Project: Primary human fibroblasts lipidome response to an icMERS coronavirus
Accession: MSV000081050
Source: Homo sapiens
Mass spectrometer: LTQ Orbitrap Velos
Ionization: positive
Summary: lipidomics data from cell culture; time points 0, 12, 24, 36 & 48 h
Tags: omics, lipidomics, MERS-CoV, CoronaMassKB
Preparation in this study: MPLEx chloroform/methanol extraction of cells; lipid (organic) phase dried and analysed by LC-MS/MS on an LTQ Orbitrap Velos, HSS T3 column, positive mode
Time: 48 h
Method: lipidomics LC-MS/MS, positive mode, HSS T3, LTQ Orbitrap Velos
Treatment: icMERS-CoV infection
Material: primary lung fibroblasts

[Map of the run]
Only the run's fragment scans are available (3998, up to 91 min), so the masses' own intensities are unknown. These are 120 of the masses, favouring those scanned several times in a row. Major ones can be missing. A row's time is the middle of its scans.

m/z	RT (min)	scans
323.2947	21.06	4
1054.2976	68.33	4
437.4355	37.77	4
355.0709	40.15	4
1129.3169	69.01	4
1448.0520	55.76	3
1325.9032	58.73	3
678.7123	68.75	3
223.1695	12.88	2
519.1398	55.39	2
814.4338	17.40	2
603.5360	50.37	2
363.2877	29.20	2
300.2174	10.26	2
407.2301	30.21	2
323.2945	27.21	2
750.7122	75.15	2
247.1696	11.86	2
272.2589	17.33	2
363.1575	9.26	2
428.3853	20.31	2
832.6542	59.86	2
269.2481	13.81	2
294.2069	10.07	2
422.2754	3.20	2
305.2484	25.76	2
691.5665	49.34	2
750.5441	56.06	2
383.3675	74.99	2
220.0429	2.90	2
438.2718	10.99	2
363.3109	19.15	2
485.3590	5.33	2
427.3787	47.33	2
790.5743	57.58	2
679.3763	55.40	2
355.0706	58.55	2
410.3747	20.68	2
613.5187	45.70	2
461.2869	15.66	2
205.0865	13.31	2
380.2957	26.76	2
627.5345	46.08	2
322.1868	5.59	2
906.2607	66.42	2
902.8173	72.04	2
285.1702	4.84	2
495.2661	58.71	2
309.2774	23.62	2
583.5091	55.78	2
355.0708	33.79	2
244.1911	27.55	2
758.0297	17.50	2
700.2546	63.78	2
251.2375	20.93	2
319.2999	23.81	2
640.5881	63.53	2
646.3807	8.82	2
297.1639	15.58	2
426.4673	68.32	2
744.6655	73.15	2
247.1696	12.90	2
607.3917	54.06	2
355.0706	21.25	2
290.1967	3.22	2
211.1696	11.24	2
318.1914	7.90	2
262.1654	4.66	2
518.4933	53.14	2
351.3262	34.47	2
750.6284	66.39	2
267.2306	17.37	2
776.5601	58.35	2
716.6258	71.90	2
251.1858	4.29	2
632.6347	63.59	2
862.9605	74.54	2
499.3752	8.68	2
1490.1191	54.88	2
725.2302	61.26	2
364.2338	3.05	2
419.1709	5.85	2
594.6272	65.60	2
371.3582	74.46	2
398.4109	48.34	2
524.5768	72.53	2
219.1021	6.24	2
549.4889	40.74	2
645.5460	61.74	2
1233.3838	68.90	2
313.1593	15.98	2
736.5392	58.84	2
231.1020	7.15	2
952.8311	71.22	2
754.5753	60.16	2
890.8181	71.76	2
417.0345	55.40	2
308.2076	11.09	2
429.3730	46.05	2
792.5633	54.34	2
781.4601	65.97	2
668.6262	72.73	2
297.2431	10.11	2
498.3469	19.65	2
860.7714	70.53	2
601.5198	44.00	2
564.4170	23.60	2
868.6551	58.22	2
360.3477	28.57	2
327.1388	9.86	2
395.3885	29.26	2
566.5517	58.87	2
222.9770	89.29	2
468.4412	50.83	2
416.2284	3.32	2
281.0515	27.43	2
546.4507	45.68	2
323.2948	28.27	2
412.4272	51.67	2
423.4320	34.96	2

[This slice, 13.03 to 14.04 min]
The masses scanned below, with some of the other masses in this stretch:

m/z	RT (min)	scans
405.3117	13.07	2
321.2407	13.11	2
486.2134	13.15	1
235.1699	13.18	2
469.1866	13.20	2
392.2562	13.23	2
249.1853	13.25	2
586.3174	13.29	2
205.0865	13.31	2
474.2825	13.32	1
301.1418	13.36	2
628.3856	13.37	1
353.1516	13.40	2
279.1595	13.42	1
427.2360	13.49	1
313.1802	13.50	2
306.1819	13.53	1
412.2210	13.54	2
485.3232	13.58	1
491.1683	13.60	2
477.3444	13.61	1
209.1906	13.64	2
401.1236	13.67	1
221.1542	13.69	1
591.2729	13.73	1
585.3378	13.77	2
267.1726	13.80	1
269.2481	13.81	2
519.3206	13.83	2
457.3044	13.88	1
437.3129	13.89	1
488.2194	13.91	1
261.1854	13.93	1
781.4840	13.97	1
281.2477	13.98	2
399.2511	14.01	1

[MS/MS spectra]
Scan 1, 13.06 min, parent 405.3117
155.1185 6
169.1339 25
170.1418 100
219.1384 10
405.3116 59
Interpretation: Formula C24H40N2O3 ([M+H]+), rings plus double bonds: 6. No structure assigned.
Peak assignments:
  405.3116: precursor
  219.1384: C14H19O2+
  169.1339: C9H17N2O+
  155.1185: C8H15N2O+

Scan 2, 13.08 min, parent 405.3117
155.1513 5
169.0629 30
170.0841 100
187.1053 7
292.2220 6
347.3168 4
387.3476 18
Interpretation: Ion formula probably C24H41N2O3+. Estimated probability 0.57.
Peak assignments:
  170.0841: C11H10N2+•

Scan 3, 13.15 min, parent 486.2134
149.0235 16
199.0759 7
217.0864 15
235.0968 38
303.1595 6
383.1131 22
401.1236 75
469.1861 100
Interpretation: Ion C26H32NO8+, likely [M+NH4]+ of C26H28O8; structure open. Estimated probability 0.79.
Peak assignments:
  469.1861: C26H29O8+ loss of NH3
  401.1236: C21H21O8+ loss of C5H11N
  383.1131: C21H19O7+
  303.1595: C18H23O4+
  235.0968: C13H15O4+
  217.0864: C13H13O3+
  199.0759: C13H11O2+
  149.0235: C8H5O3+
Structure candidates for C26H28O8 [M+NH4]+, most likely first:
  CC1(C)COC(=O)c2cccc(c2)C(=O)OCC(C)(C)COC(=O)c2cccc(c2)C(=O)OC1 (0.17)
  CC1(C)COC(=O)c2ccc(cc2)C(=O)OCC(C)(C)COC(=O)c2ccc(cc2)C(=O)OC1 (0.16)
  O=C1OCCCCCOC(=O)c2ccc(cc2)C(=O)OCCCCCOC(=O)c2ccc1cc2 (0.15)
  CC1(C)COC(=O)c2ccccc2C(=O)OCC(C)(C)COC(=O)c2ccccc2C(=O)OC1 (0.04)
  other (0.48)

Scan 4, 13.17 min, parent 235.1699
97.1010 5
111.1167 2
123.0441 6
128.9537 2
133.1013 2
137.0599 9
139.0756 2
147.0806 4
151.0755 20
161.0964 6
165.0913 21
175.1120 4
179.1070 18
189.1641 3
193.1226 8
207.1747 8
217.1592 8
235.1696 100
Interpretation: Ion formula C15H23O2+; adduct and structure open. Estimated probability 1.00.
Peak assignments:
  235.1696: precursor
  217.1592: C15H21O+ loss of H2O
  207.1747: C14H23O+ loss of CO
  193.1226: C12H17O2+ loss of C3H6
  189.1641: C14H21+ loss of CH2O2
  179.1070: C11H15O2+ loss of C4H8
  175.1120: C12H15O+ loss of C3H8O
  165.0913: C10H13O2+ loss of C5H10
  161.0964: C11H13O+ loss of C4H10O
  151.0755: C9H11O2+ loss of C6H12
  147.0806: C10H11O+ loss of C5H12O
  139.0756: C8H11O2+ loss of C7H12
  137.0599: C8H9O2+ loss of C7H14
  133.1013: C10H13+
  123.0441: C7H7O2+
  111.1167: C8H15+
  97.1010: C7H13+

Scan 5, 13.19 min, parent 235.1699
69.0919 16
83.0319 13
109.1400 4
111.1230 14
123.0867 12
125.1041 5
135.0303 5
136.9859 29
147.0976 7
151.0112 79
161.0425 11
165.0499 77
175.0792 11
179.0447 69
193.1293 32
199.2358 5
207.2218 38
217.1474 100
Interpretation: Ion formula C15H23O2+; adduct and structure open. A better scan would help confirm this. Some main peaks are unassigned, so the spectrum may be mixed.

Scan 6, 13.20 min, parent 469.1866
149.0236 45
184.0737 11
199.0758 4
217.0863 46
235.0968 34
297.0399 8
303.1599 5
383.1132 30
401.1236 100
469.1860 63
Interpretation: Elutes with scan 3, and together they fit one molecule, C26H28O8, as [M+NH4]+ there and [M+H]+ here. The ion is then C26H29O8+.
Peak assignments:
  469.1860: precursor
  401.1236: C21H21O8+ loss of C5H8
  383.1132: C21H19O7+ loss of C5H10O
  303.1599: C18H23O4+
  297.0399: C16H9O6+
  235.0968: C13H15O4+
  217.0863: C13H13O3+
  199.0758: C13H11O2+
  149.0236: C8H5O3+

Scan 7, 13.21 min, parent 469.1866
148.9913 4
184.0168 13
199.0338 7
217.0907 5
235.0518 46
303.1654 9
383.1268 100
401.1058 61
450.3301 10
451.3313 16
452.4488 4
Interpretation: Appears at about the same time as scan 3, and the two masses fit one molecule, C26H28O8, as [M+NH4]+ there and [M+H]+ here. So this ion is probably C26H29O8+.

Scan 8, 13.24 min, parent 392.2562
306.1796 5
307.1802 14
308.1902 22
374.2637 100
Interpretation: Ion formula probably C21H34N3O4+. A better scan would help confirm this. Some main peaks are unassigned, so the spectrum may be mixed.

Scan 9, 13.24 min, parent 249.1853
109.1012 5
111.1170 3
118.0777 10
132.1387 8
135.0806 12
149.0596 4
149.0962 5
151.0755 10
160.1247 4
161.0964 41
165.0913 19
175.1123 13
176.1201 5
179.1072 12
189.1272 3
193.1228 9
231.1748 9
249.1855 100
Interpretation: Ion formula C16H25O2+; adduct and structure open. Estimated probability 1.00. Class: Organooxygen compounds.
Peak assignments:
  249.1855: precursor
  231.1748: C16H23O+ loss of H2O
  193.1228: C12H17O2+ loss of C4H8
  189.1272: C13H17O+ loss of C3H8O
  179.1072: C11H15O2+ loss of C5H10
  176.1201: C12H16O+•
  175.1123: C12H15O+ loss of C4H10O
  165.0913: C10H13O2+ loss of C6H12
  161.0964: C11H13O+ loss of C5H12O
  151.0755: C9H11O2+ loss of C7H14
  149.0962: C10H13O+
  149.0596: C9H9O2+
  135.0806: C9H11O+
  118.0777: C9H10+•
  111.1170: C8H15+
  109.1012: C8H13+

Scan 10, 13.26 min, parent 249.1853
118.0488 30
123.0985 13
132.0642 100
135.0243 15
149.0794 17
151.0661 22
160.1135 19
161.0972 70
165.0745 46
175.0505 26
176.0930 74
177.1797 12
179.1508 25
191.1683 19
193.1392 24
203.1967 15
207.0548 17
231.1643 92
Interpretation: Ion formula C16H25O2+; adduct and structure open. A better scan would help confirm this. Some main peaks are unassigned, so the spectrum may be mixed.

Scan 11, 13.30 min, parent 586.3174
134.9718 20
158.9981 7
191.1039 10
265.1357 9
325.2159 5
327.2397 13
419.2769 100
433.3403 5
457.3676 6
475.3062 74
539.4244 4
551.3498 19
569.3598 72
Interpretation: Ion formula C36H44NO6+; adduct and structure open. A better scan would help confirm this.

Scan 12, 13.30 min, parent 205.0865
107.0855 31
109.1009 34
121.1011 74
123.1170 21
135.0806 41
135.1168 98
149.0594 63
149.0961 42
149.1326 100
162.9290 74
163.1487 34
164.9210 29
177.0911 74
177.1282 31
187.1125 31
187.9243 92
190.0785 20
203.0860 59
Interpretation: Ion formula probably C12H13O3+. A better scan would help confirm this.

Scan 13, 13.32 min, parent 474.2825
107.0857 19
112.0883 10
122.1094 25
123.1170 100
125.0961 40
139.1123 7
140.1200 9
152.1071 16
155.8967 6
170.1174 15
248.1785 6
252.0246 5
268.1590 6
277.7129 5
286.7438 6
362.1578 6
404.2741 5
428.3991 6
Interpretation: By mass alone: 152.1071 C9H14NO+, 139.1123 C9H15O+, 125.0961 C8H13O+, 123.1170 C9H15+, 107.0857 C8H11+. No formula scored well. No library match.

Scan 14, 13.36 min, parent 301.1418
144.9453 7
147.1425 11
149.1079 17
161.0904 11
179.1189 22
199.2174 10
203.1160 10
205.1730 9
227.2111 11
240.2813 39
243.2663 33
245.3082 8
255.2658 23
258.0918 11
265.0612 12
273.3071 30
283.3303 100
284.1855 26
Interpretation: Ion formula probably C16H22NaO4+. A better scan would help confirm this. Some main peaks are unassigned, so the spectrum may be mixed.

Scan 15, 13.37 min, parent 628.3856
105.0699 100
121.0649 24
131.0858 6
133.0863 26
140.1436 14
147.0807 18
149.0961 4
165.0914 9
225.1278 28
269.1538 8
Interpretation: Formula candidates: C36H54NO8+ 0.74. Assuming C36H54NO8+: assigned ions: 269.1538 C18H21O2+, 225.1278 C16H17O+, 165.0914 C10H13O2+, 149.0961 C10H13O+, 147.0807 C10H11O+, 140.1436 C9H18N+, 131.0858 C10H11+, 121.0649 C8H9O+, 105.0699 C8H9+. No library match.

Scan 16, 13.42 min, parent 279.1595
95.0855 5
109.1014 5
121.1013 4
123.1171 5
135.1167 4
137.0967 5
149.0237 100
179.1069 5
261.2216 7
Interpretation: Ion C16H23O4+, likely [M+H]+ of C16H22O4; structure open. Estimated probability 0.94. Class: Benzene and substituted derivatives.
Peak assignments:
  179.1069: C11H15O2+
  149.0237: C8H5O3+
  137.0967: C9H13O+
  135.1167: C10H15+
  123.1171: C9H15+
  121.1013: C9H13+
  109.1014: C8H13+
  95.0855: C7H11+

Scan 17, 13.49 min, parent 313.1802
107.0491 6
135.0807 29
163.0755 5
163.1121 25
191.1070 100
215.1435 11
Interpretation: Ion formula C20H25O3+; adduct and structure open. Estimated probability 1.00.
Peak assignments:
  215.1435: C15H19O+ loss of C5H6O2
  191.1070: C12H15O2+
  163.1121: C11H15O+
  163.0755: C10H11O2+
  135.0807: C9H11O+
  107.0491: C7H7O+

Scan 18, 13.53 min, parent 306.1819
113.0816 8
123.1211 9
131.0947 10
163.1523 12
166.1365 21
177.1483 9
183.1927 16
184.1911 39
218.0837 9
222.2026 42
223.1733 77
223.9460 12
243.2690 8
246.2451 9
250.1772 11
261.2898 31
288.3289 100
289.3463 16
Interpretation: Ion formula probably C16H24N3O3+. A better scan would help confirm this. Some main peaks are unassigned, so the spectrum may be mixed.

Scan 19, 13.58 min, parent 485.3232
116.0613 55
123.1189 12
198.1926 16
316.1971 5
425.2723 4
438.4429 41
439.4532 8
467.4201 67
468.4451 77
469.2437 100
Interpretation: Ion formula probably C25H45N2O7+. A better scan would help confirm this. Some main peaks are unassigned, so the spectrum may be mixed.

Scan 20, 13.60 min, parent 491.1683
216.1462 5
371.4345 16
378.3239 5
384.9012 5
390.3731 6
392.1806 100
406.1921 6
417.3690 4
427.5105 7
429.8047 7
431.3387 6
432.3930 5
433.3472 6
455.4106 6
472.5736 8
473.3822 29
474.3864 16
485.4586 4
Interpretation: Ion formula probably C26H28NaO8+. This ion alone may not settle the call.

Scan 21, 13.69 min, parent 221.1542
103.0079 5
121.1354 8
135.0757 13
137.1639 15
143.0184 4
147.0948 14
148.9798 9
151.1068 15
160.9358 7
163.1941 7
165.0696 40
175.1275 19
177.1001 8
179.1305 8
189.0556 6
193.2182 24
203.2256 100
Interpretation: Ion formula C14H21O2+; adduct and structure open. A better scan would help confirm this. Some main peaks are unassigned, so the spectrum may be mixed.

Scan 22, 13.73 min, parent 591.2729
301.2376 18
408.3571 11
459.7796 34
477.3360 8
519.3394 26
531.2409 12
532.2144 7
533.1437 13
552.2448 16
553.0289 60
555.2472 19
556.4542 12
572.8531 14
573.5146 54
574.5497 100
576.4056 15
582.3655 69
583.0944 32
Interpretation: Ion formula C36H40NaO6+; adduct and structure open. This ion alone may not settle the call. Some main peaks are unassigned, so the spectrum may be mixed.

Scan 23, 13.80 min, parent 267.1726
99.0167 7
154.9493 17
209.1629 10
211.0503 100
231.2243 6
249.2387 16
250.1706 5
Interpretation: Ion formula probably C12H28O4P+. A better scan would help confirm this. Some main peaks are unassigned, so the spectrum may be mixed.

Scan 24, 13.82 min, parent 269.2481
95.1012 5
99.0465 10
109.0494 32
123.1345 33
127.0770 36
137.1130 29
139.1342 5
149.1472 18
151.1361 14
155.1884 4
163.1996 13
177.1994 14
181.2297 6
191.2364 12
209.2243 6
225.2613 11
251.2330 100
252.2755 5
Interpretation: Ion formula C17H33O2+; adduct and structure open. A better scan would help confirm this. Some main peaks are unassigned, so the spectrum may be mixed.

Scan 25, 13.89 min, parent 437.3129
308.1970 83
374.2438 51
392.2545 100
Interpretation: Ion formula probably C23H41N4O4+. Estimated probability 0.54.
Peak assignments:
  392.2545: C21H34N3O4+ loss of C2H7N
  374.2438: C21H32N3O3+
  308.1970: C16H26N3O3+

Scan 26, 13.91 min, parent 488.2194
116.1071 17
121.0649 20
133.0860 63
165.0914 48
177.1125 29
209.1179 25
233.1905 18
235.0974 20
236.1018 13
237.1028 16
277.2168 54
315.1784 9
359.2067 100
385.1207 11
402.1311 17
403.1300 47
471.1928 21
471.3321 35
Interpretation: Mass differences fit NH3 to 471.1928. By mass alone: 133.0860 C6H13O3+, 121.0649 C8H9O+, 116.1071 C6H14NO+. Formula candidates: C23H35N3NaO5S+ 0.31. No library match.

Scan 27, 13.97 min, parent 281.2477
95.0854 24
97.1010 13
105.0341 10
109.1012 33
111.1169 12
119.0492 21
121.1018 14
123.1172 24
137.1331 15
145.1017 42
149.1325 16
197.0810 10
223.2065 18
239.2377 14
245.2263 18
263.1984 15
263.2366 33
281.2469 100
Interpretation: Ion formula C18H33O2+; adduct and structure open. Estimated probability 1.00.
Peak assignments:
  281.2469: precursor
  263.2366: C18H31O+ loss of H2O
  245.2263: C18H29+ loss of 2 H2O
  239.2377: C16H31O+ loss of C2H2O
  223.2065: C15H27O+ loss of C3H6O
  149.1325: C11H17+
  145.1017: C11H13+
  137.1331: C10H17+
  123.1172: C9H15+
  121.1018: C9H13+
  111.1169: C8H15+
  109.1012: C8H13+
  97.1010: C7H13+
  95.0854: C7H11+

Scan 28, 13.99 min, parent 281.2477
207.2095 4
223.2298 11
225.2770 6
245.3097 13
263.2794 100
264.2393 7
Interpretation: Ion formula C18H33O2+; adduct and structure open. A better scan would help confirm this. Some main peaks are unassigned, so the spectrum may be mixed.

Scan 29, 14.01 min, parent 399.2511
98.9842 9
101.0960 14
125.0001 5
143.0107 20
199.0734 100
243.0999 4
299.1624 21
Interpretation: C18H39O7P, seen as [M+H]+. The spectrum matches Tri(butoxyethyl)phosphate, CCCCOCCOP(=O)(OCCOCCCC)OCCOCCCC (MSI level 2). Belongs to Organic phosphoric acids and derivatives.
Peak assignments:
  299.1624: C12H28O6P+ (piece *OP(=O)(OCCOCCCC)OCCOCCCC)
  243.0999: C8H20O6P+
  199.0734: C6H16O5P+
  143.0107: C2H8O5P+
  125.0001: C2H6O4P+
  101.0960: C6H13O+ (piece *CCOCCCC)
  98.9842: H4O4P+

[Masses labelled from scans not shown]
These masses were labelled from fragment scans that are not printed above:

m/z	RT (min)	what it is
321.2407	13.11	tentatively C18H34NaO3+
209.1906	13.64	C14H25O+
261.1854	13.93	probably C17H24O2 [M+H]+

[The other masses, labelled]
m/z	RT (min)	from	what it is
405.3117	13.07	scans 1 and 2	probably C24H40N2O3 [M+H]+
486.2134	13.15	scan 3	probably C26H28O8 [M+NH4]+
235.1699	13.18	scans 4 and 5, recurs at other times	C15H23O2+ (perhaps background, or a peak's tail)
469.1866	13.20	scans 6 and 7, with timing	probably [M+H]+ of the molecule that gives 486.2134 (C26H28O8)
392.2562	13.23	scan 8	tentatively C21H34N3O4+ (the spectrum may be mixed)
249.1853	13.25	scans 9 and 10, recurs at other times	C16H25O2+ (perhaps background, or a peak's tail)
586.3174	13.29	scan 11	probably C36H44NO6+
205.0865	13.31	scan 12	tentatively C12H13O3+
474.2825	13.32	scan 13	no label
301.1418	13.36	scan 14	tentatively C16H22NaO4+ (the spectrum may be mixed)
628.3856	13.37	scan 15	no label
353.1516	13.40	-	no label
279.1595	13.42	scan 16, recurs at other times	probably C16H22O4 [M+H]+ (perhaps background, or a peak's tail)
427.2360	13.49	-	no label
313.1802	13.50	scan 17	C20H25O3+
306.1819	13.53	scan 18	tentatively C16H24N3O3+ (the spectrum may be mixed)
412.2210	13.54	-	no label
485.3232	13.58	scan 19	tentatively C25H45N2O7+ (the spectrum may be mixed)
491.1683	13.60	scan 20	tentatively C26H28NaO8+
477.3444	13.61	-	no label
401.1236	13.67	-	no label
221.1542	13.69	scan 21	probably C14H21O2+ (the spectrum may be mixed)
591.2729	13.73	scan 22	probably C36H40NaO6+ (the spectrum may be mixed)
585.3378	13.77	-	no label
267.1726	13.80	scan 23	tentatively C12H28O4P+ (the spectrum may be mixed)
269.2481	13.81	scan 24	probably C17H33O2+ (the spectrum may be mixed)
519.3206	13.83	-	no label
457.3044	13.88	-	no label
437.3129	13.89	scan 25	tentatively C23H41N4O4+
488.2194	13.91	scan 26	no label
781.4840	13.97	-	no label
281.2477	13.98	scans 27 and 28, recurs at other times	C18H33O2+ (perhaps background, or a peak's tail)
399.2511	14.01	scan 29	putatively Tri(butoxyethyl)phosphate, C18H39O7P [M+H]+, usually a lab contaminant

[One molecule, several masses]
- At 13.15 min, 2 masses probably come from one molecule, C26H28O8: 486.2134 [M+NH4]+ and 469.1866 [M+H]+.